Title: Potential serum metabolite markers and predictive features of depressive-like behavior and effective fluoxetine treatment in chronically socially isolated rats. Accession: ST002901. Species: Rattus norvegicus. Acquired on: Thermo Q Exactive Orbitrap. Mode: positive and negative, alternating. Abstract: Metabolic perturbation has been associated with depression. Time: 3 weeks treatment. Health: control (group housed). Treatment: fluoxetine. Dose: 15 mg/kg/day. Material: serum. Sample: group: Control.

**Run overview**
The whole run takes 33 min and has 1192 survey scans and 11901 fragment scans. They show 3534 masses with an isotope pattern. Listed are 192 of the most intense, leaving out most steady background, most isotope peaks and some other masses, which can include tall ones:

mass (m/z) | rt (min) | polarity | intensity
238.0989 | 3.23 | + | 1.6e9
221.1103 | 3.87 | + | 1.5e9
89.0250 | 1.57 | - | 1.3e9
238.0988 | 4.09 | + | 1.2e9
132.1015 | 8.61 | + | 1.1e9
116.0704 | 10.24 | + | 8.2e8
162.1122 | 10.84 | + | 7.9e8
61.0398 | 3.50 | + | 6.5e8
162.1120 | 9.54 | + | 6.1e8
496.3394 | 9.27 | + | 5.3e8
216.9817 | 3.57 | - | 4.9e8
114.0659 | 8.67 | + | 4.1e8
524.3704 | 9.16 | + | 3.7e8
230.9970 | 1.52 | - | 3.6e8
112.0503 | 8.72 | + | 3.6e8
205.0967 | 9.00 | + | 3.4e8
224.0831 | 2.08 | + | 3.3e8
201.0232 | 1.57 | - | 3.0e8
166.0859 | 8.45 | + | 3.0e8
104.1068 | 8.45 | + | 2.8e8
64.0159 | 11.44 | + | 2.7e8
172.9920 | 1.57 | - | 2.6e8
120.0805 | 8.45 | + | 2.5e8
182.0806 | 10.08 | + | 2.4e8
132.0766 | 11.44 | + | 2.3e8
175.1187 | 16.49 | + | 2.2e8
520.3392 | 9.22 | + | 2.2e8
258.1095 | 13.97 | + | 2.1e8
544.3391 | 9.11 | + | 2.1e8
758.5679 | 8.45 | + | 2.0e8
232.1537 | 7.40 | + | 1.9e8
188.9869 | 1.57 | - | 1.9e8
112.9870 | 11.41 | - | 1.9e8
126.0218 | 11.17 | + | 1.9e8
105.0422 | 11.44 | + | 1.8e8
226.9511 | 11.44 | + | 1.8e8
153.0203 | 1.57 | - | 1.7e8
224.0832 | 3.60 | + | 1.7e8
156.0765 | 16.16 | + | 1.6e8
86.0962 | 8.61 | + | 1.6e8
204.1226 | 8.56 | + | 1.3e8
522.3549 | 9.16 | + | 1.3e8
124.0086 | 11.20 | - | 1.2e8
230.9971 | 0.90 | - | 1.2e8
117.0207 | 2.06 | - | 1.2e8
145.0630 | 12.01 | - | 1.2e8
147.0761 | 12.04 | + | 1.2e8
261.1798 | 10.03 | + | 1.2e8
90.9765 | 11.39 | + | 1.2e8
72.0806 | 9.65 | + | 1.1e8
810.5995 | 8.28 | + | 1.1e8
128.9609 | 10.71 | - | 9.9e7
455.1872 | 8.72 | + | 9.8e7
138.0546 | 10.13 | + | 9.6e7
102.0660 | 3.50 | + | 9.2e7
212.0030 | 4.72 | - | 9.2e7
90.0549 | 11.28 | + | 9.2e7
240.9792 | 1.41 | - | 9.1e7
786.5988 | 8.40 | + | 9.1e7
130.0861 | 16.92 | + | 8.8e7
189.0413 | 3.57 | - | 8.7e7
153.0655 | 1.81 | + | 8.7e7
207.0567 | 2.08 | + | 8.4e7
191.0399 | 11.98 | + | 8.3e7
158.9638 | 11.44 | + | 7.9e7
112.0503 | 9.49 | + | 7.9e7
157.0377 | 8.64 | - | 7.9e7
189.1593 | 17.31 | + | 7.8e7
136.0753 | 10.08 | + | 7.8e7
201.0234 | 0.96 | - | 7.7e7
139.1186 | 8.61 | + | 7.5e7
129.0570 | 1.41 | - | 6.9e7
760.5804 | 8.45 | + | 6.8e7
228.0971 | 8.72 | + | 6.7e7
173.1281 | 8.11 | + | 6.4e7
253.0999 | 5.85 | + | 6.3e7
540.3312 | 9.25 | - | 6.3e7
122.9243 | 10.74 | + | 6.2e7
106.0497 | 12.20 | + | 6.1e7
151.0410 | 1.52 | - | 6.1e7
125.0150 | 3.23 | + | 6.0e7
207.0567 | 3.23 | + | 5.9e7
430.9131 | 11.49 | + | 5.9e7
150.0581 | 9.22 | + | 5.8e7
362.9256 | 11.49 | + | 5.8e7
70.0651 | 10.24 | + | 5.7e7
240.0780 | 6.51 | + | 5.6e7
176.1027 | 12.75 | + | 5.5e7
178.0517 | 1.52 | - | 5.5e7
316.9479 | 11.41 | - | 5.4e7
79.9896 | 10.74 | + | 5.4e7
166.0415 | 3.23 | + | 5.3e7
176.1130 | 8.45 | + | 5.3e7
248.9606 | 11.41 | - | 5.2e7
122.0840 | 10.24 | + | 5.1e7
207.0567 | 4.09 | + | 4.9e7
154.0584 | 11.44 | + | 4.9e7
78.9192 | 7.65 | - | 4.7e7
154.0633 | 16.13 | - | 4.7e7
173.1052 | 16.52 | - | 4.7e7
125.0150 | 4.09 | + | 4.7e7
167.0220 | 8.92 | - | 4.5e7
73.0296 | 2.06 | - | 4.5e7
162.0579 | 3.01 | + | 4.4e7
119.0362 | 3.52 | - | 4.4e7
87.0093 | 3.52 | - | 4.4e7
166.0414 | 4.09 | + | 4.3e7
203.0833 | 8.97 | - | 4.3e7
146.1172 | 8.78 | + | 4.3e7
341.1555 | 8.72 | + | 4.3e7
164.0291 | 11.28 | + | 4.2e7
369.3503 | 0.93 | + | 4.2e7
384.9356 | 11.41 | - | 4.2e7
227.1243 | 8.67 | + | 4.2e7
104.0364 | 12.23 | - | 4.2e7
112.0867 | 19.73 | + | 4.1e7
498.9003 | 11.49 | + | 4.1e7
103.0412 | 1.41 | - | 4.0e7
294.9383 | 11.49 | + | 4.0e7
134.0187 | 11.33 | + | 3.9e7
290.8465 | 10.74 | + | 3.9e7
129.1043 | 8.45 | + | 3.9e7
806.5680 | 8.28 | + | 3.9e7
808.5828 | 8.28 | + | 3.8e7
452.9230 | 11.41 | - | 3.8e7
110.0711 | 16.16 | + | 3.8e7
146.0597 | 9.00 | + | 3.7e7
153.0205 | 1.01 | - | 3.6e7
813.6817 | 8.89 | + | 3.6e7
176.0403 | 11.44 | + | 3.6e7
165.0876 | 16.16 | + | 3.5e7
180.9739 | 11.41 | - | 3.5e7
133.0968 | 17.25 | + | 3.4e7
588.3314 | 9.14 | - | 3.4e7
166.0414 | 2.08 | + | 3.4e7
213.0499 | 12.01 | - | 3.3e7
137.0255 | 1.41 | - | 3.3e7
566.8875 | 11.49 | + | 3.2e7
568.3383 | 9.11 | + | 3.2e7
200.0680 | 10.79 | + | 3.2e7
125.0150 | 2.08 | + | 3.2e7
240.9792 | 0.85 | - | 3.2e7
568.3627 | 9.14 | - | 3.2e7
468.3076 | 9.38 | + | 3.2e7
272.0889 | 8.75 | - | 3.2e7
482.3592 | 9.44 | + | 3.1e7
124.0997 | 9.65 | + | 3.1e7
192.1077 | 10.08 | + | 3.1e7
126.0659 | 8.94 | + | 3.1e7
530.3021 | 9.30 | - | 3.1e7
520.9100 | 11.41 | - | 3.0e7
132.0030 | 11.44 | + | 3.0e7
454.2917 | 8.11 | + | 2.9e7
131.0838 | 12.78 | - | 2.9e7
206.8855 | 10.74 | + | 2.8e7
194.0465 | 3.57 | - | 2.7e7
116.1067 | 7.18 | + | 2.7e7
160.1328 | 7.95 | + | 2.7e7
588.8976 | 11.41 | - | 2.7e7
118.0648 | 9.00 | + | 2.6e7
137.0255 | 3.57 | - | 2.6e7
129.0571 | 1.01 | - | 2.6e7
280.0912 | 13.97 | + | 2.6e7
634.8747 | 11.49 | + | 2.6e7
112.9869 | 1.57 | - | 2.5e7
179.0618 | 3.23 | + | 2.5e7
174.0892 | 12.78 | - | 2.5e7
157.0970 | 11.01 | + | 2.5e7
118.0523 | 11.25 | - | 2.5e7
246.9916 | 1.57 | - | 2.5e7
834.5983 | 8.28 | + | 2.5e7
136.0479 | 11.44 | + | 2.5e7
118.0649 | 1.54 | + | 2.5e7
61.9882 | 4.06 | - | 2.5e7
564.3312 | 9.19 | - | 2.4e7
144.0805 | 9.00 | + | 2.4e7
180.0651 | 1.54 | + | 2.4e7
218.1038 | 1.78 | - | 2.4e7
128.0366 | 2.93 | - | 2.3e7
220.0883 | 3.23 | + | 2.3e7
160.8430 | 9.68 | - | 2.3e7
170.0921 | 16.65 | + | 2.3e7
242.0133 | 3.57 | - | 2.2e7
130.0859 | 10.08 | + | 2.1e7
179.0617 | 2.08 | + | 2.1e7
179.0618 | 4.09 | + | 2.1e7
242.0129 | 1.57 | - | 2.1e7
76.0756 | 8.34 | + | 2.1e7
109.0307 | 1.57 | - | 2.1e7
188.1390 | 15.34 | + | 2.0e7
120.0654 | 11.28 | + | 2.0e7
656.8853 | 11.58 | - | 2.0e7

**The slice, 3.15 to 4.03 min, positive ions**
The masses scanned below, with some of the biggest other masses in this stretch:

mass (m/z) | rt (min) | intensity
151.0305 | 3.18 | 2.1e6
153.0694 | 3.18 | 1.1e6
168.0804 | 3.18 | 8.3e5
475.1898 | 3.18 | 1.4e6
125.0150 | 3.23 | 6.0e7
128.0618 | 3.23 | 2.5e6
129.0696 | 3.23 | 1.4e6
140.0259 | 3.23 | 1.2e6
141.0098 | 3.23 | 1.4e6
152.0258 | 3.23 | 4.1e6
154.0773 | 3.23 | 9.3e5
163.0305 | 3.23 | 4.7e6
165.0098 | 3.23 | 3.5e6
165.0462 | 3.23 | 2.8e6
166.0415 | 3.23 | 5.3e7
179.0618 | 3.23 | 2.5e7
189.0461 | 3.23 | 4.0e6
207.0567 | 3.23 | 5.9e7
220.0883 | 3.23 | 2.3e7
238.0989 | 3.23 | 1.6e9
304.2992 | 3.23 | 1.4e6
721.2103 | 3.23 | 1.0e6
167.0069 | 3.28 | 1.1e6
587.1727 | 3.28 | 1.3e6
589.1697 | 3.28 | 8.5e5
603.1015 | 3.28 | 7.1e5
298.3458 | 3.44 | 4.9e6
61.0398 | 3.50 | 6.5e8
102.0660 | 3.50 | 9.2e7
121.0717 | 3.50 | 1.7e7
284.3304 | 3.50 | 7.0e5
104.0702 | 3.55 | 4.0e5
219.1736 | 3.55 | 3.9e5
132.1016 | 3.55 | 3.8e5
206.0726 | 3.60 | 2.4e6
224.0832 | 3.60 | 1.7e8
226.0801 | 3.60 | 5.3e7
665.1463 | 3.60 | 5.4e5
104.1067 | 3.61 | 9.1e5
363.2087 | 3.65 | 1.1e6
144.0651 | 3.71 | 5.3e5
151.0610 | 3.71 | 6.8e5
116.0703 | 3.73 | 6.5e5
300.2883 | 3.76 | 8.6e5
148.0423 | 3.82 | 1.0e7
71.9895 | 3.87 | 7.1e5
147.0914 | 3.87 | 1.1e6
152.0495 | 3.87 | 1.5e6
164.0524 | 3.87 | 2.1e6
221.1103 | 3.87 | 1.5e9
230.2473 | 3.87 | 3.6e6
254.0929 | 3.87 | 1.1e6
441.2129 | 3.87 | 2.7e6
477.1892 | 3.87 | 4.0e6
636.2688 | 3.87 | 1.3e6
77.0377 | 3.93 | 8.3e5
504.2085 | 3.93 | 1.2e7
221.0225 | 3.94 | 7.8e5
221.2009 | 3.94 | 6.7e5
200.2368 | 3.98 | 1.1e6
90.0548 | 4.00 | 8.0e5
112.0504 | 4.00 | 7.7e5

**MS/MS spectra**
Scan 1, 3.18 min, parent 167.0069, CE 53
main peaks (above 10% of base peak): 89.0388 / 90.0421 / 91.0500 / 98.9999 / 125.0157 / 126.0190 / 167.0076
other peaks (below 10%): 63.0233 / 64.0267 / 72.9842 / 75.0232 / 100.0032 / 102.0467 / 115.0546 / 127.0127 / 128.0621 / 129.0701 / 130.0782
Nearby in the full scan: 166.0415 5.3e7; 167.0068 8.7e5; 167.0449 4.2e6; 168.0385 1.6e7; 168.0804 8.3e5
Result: No confident match or formula. The spectrum may be mixed.

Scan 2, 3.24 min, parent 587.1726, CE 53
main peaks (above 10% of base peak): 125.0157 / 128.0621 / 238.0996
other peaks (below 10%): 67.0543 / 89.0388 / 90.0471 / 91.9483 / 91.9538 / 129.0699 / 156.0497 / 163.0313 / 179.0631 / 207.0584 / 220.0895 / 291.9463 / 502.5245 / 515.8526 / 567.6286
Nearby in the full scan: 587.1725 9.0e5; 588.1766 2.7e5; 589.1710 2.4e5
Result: Candidate ion formulas, none certain: C23H36ClO15+, score 0.14.

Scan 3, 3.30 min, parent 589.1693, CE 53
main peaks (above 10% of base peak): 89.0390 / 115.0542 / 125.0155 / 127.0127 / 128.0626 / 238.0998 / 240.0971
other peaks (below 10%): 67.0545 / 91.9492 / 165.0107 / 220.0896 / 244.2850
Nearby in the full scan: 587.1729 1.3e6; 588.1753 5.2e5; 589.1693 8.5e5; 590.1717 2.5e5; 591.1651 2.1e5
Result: Candidate ion formulas, none certain: C33H28ClF2N2O4+, score 0.38.

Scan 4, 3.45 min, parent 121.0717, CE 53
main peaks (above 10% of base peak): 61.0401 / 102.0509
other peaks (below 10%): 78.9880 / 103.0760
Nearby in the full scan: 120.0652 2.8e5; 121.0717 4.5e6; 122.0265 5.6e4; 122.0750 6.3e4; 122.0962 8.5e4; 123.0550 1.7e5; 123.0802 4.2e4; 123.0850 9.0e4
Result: The ion is C2H9N4O2+.

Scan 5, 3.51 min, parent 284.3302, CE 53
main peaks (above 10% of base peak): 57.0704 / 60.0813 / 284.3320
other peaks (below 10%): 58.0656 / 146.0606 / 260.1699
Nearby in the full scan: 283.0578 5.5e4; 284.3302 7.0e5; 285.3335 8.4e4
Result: The ion is C19H42N+.

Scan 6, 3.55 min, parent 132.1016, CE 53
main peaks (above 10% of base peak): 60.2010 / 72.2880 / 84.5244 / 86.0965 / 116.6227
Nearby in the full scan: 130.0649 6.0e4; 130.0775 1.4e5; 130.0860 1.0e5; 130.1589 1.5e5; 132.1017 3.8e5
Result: Neutral losses: CH2O2 to 86.0965. C6H14NO2+; most likely C6H13NO2 as [M+H]+. No structure assigned. This scan alone may not settle the call.
Candidates for C6H13NO2 [M+H]+, with the chance of each:
- Isoleucine, CCC(C)C(N)C(=O)O (0.25)
- Leucine, CC(C)CC(N)C(=O)O (0.05)
- something else (0.70)

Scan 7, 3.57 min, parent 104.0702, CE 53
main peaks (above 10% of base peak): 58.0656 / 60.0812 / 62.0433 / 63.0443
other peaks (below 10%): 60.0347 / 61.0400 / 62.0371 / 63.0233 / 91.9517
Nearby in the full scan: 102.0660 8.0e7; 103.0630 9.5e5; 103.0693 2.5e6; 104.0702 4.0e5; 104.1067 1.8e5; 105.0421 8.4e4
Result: The ion is C4H10NO2+.

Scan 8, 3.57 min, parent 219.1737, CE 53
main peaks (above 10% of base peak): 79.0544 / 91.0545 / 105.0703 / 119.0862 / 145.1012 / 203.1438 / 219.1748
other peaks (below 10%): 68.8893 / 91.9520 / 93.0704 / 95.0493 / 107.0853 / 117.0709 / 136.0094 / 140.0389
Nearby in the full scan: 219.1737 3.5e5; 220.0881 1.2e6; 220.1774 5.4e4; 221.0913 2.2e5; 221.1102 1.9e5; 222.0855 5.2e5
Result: The ion is C15H23O+.

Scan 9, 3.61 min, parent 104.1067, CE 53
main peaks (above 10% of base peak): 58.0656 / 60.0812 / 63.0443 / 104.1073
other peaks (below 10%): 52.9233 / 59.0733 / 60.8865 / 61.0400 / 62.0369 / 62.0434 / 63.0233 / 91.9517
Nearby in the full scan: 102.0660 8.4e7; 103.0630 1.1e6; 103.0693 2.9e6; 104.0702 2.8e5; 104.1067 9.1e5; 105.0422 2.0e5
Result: [M]+ of C5H14NO: Choline, C[N+](C)(C)CCO.
Candidates for C5H14NO [M]+, with the chance of each:
- Choline, C[N+](C)(C)CCO (0.91)
- something else (0.09)

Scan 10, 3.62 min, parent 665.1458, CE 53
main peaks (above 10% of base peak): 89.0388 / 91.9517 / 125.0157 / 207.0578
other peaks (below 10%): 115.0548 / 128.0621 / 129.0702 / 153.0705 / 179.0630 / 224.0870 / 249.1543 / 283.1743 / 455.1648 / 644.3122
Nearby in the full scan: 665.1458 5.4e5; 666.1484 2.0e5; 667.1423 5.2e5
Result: Unknown.

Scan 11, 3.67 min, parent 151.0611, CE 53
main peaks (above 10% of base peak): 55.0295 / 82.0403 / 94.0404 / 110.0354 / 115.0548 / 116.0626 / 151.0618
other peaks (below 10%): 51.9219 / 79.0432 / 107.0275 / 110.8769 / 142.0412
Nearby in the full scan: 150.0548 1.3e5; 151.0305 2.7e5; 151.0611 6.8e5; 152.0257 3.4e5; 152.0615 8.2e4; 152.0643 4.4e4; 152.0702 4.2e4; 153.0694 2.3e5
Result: The ion is C6H7N4O+.

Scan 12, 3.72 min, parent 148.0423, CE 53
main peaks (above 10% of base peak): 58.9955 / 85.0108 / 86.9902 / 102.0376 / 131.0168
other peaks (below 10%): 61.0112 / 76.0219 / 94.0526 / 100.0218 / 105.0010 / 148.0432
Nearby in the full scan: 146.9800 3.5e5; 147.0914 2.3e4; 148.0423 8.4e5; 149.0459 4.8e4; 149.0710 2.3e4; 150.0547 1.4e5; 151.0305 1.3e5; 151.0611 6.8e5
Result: The ion is C5H10NO2S+.

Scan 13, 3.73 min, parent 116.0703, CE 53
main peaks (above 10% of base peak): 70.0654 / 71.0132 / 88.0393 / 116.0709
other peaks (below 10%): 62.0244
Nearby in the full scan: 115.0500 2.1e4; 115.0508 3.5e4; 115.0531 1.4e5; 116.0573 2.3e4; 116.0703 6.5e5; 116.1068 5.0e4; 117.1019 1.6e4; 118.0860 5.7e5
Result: Neutral losses: C2H4 to 88.0393, C2H7N to 71.0132, CH2O2 to 70.0654. C5H10NO2+; most likely C5H9NO2 as [M+H]+. No structure assigned.
Candidates for C5H9NO2 [M+H]+, with the chance of each:
- Proline, O=C(O)C1CCCN1 (0.41)
- something else (0.59)

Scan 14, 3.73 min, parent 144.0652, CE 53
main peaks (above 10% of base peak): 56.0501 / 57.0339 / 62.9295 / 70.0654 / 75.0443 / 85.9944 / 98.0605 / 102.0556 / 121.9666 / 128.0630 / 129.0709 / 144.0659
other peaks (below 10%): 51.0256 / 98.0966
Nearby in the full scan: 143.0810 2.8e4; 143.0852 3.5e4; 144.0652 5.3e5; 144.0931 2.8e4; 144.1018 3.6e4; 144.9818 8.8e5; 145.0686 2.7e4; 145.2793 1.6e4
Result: Neutral losses: C2H2O to 102.0556, CH2O2 to 98.0605, C2H2O3 to 70.0654. Tentative composition C6H10NO3+.
Candidates for C6H9NO3 [M+H]+, with the chance of each:
- 2,5-dimethyl-4,5-dihydro-1,3-oxazole-4-carboxylic acid, CC1=NC(C(=O)O)C(C)O1 (0.18)
- CC1=NC(C(=O)O)CCO1 (in silico) (0.07)
- O=C1CCCC(C(=O)O)N1 (0.04)
- something else (0.71)

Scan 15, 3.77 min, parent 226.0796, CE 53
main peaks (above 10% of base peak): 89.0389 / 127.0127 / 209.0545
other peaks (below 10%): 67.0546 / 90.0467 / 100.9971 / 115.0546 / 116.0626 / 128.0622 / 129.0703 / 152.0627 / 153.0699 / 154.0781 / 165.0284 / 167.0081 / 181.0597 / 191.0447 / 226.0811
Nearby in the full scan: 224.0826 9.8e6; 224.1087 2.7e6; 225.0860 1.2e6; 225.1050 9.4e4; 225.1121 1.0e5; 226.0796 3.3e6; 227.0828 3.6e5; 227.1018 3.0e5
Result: Neutral losses: NH3 to 209.0545. Tentative composition C12H15ClNO+. The selected precursor is its M+2 isotope peak.

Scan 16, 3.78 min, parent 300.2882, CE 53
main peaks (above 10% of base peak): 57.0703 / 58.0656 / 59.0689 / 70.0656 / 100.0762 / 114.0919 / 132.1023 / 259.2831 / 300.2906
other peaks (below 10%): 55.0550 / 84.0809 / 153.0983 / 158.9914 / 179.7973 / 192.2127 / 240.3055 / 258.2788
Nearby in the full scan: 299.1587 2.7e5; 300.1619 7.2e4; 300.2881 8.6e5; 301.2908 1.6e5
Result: Neutral losses: C2H2O to 258.2788. Tentative composition C18H38NO2+.

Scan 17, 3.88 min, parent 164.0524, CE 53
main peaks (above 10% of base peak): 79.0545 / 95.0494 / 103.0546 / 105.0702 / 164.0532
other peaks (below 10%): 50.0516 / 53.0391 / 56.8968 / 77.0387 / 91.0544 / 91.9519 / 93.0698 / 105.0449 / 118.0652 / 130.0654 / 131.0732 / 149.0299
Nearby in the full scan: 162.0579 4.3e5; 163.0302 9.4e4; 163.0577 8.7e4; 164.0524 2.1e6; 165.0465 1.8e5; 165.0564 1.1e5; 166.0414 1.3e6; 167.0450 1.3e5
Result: The ion is C9H10NS+.

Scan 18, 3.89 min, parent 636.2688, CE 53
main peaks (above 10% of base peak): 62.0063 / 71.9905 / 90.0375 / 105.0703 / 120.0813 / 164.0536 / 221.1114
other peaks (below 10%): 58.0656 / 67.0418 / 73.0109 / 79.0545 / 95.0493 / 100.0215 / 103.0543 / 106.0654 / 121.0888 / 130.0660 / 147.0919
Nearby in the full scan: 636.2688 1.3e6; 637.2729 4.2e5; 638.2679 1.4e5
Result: Unknown.

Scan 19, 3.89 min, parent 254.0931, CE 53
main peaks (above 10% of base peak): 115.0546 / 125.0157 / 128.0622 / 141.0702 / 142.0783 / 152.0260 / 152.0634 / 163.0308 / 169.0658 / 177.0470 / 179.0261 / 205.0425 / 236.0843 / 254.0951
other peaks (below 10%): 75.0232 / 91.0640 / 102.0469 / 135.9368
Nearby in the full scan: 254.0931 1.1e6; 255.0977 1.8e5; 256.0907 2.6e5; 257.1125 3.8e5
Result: Neutral losses: H2O to 236.0843, C3H9NO2 to 163.0308. C13H17ClNO2+; most likely C13H16ClNO2 as [M+H]+. No structure assigned.
Candidates for C13H16ClNO2 [M+H]+, with the chance of each:
- Cyclohexanone, 2-(2-chlorophenyl)-6-hydroxy-2-(methylamino), CNC1(c2ccccc2Cl)CCCC(O)C1=O (0.17)
- CNC1(c2ccccc2Cl)CCC(O)CC1=O (0.11)
- 4-Hydroxyketamine, CNC1(c2ccccc2Cl)CC(O)CCC1=O (0.10)
- something else (0.62)

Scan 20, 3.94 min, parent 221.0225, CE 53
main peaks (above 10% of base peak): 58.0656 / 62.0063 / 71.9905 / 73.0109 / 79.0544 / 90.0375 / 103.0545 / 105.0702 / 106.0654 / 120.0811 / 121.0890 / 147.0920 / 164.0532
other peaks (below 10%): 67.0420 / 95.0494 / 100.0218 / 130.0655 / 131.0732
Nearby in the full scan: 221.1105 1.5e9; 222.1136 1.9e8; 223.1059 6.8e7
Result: Unknown. The spectrum may be mixed.

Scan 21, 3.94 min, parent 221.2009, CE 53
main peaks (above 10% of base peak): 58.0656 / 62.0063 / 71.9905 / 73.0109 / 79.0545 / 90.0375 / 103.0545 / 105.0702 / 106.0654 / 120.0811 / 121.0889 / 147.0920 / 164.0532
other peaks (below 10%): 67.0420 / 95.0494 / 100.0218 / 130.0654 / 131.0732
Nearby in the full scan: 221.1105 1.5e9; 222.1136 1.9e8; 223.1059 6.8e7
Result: No annotation. The spectrum may be mixed.

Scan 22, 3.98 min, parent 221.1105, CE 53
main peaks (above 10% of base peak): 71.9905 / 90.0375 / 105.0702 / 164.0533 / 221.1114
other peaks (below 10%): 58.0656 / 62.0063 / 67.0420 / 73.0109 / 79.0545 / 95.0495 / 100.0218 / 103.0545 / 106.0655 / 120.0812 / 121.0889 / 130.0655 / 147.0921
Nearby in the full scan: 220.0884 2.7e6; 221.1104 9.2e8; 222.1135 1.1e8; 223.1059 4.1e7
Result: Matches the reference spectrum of Xylazine. Formula C12H16N2S, ion [M+H]+, structure Cc1cccc(C)c1NC1=NCCCS1.

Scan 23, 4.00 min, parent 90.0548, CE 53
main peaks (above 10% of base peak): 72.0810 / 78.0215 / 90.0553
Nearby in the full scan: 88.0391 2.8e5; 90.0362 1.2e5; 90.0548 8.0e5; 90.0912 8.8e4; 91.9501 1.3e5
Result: Tentative composition C3H8NO2+. This scan alone may not settle the call. Much of the strong signal is not assigned to this ion.

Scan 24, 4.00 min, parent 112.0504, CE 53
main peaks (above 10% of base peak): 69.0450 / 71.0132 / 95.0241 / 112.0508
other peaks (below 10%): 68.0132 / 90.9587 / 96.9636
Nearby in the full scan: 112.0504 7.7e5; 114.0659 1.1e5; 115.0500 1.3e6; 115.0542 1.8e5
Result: C4H6N3O+; most likely C4H5N3O as [M+H]+. No structure assigned.
Candidates for C4H5N3O [M+H]+, with the chance of each:
- Cytosine, N=c1ccnc(O)[nH]1 (0.33)
- something else (0.67)

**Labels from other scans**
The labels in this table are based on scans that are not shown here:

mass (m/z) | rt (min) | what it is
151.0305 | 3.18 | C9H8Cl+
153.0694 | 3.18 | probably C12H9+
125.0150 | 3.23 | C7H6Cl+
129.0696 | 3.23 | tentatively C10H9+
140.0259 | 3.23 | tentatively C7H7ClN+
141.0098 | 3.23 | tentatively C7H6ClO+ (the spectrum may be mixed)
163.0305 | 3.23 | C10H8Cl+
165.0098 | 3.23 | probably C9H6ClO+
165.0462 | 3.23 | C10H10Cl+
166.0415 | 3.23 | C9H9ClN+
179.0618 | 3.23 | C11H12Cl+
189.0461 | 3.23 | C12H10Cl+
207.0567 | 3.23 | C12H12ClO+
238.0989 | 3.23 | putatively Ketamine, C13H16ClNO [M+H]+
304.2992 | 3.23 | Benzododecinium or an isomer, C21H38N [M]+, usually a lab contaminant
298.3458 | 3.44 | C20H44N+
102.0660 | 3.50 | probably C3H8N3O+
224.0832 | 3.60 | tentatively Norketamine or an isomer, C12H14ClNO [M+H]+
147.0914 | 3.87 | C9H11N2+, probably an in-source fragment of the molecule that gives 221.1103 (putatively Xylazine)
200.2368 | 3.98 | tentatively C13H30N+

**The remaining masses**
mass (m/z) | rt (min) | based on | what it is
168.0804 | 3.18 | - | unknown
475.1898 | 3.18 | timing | probably [2M+H]+ of the molecule that gives 238.0989 (putatively Ketamine)
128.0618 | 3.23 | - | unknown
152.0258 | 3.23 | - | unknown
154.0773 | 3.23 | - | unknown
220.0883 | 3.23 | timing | probably [M+H-H2O]+ of the molecule that gives 238.0989 (putatively Ketamine)
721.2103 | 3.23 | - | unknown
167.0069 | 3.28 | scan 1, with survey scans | probably an isotope peak of 165.0098
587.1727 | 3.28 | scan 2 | unknown
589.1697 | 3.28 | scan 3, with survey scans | probably an isotope peak of 587.1727
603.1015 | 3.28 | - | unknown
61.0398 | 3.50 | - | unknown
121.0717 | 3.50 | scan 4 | C2H9N4O2+
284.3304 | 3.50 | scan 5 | C19H42N+
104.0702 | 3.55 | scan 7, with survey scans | probably an isotope peak of 102.0660, and not the ion that its scan alone suggests
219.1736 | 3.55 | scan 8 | C15H23O+
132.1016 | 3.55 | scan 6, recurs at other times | probably C6H13NO2 [M+H]+ (perhaps background, or a peak's tail)
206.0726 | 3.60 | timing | probably [M+H-H2O]+ of the molecule that gives 224.0832 (tentatively Norketamine or an isomer)
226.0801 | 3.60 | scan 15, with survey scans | probably an isotope peak of 224.0832
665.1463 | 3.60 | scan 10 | unknown
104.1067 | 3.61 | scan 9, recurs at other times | Choline, C5H14NO [M]+ (perhaps background, or a peak's tail)
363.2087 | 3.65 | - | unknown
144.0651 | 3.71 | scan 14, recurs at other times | tentatively C6H10NO3+ (perhaps background, or a peak's tail)
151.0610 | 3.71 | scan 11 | C6H7N4O+
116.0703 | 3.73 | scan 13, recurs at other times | probably C5H9NO2 [M+H]+ (perhaps background, or a peak's tail)
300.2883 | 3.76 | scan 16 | tentatively C18H38NO2+
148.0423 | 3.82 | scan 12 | C5H10NO2S+
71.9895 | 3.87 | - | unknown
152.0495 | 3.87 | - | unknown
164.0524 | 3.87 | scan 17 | C9H10NS+
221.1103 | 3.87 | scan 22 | putatively Xylazine, C12H16N2S [M+H]+
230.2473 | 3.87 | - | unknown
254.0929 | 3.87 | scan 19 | probably C13H16ClNO2 [M+H]+
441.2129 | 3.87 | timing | probably [2M+H]+ of the molecule that gives 221.1103 (putatively Xylazine)
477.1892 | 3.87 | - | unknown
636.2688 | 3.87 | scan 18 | unknown
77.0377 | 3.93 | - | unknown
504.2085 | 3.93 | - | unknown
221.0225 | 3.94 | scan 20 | unknown
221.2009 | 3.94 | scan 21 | unknown
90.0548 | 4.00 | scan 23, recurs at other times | tentatively C3H8NO2+ (the spectrum may be mixed) (perhaps background, or a peak's tail)
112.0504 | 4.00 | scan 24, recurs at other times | probably C4H5N3O [M+H]+ (perhaps background, or a peak's tail)

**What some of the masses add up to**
- At 3.23 min, 3 masses probably come from one molecule, putatively Ketamine (C13H16ClNO): 238.0989 [M+H]+, 220.0883 [M+H-H2O]+ and 475.1898 [2M+H]+.
- At 3.60 min, 2 masses probably come from one molecule, tentatively Norketamine or an isomer (C12H14ClNO): 224.0832 [M+H]+ and 206.0726 [M+H-H2O]+.
- At 3.87 min, 3 masses probably come from one molecule, putatively Xylazine (C12H16N2S): 221.1103 [M+H]+, 441.2129 [2M+H]+ and 147.0914 fragment.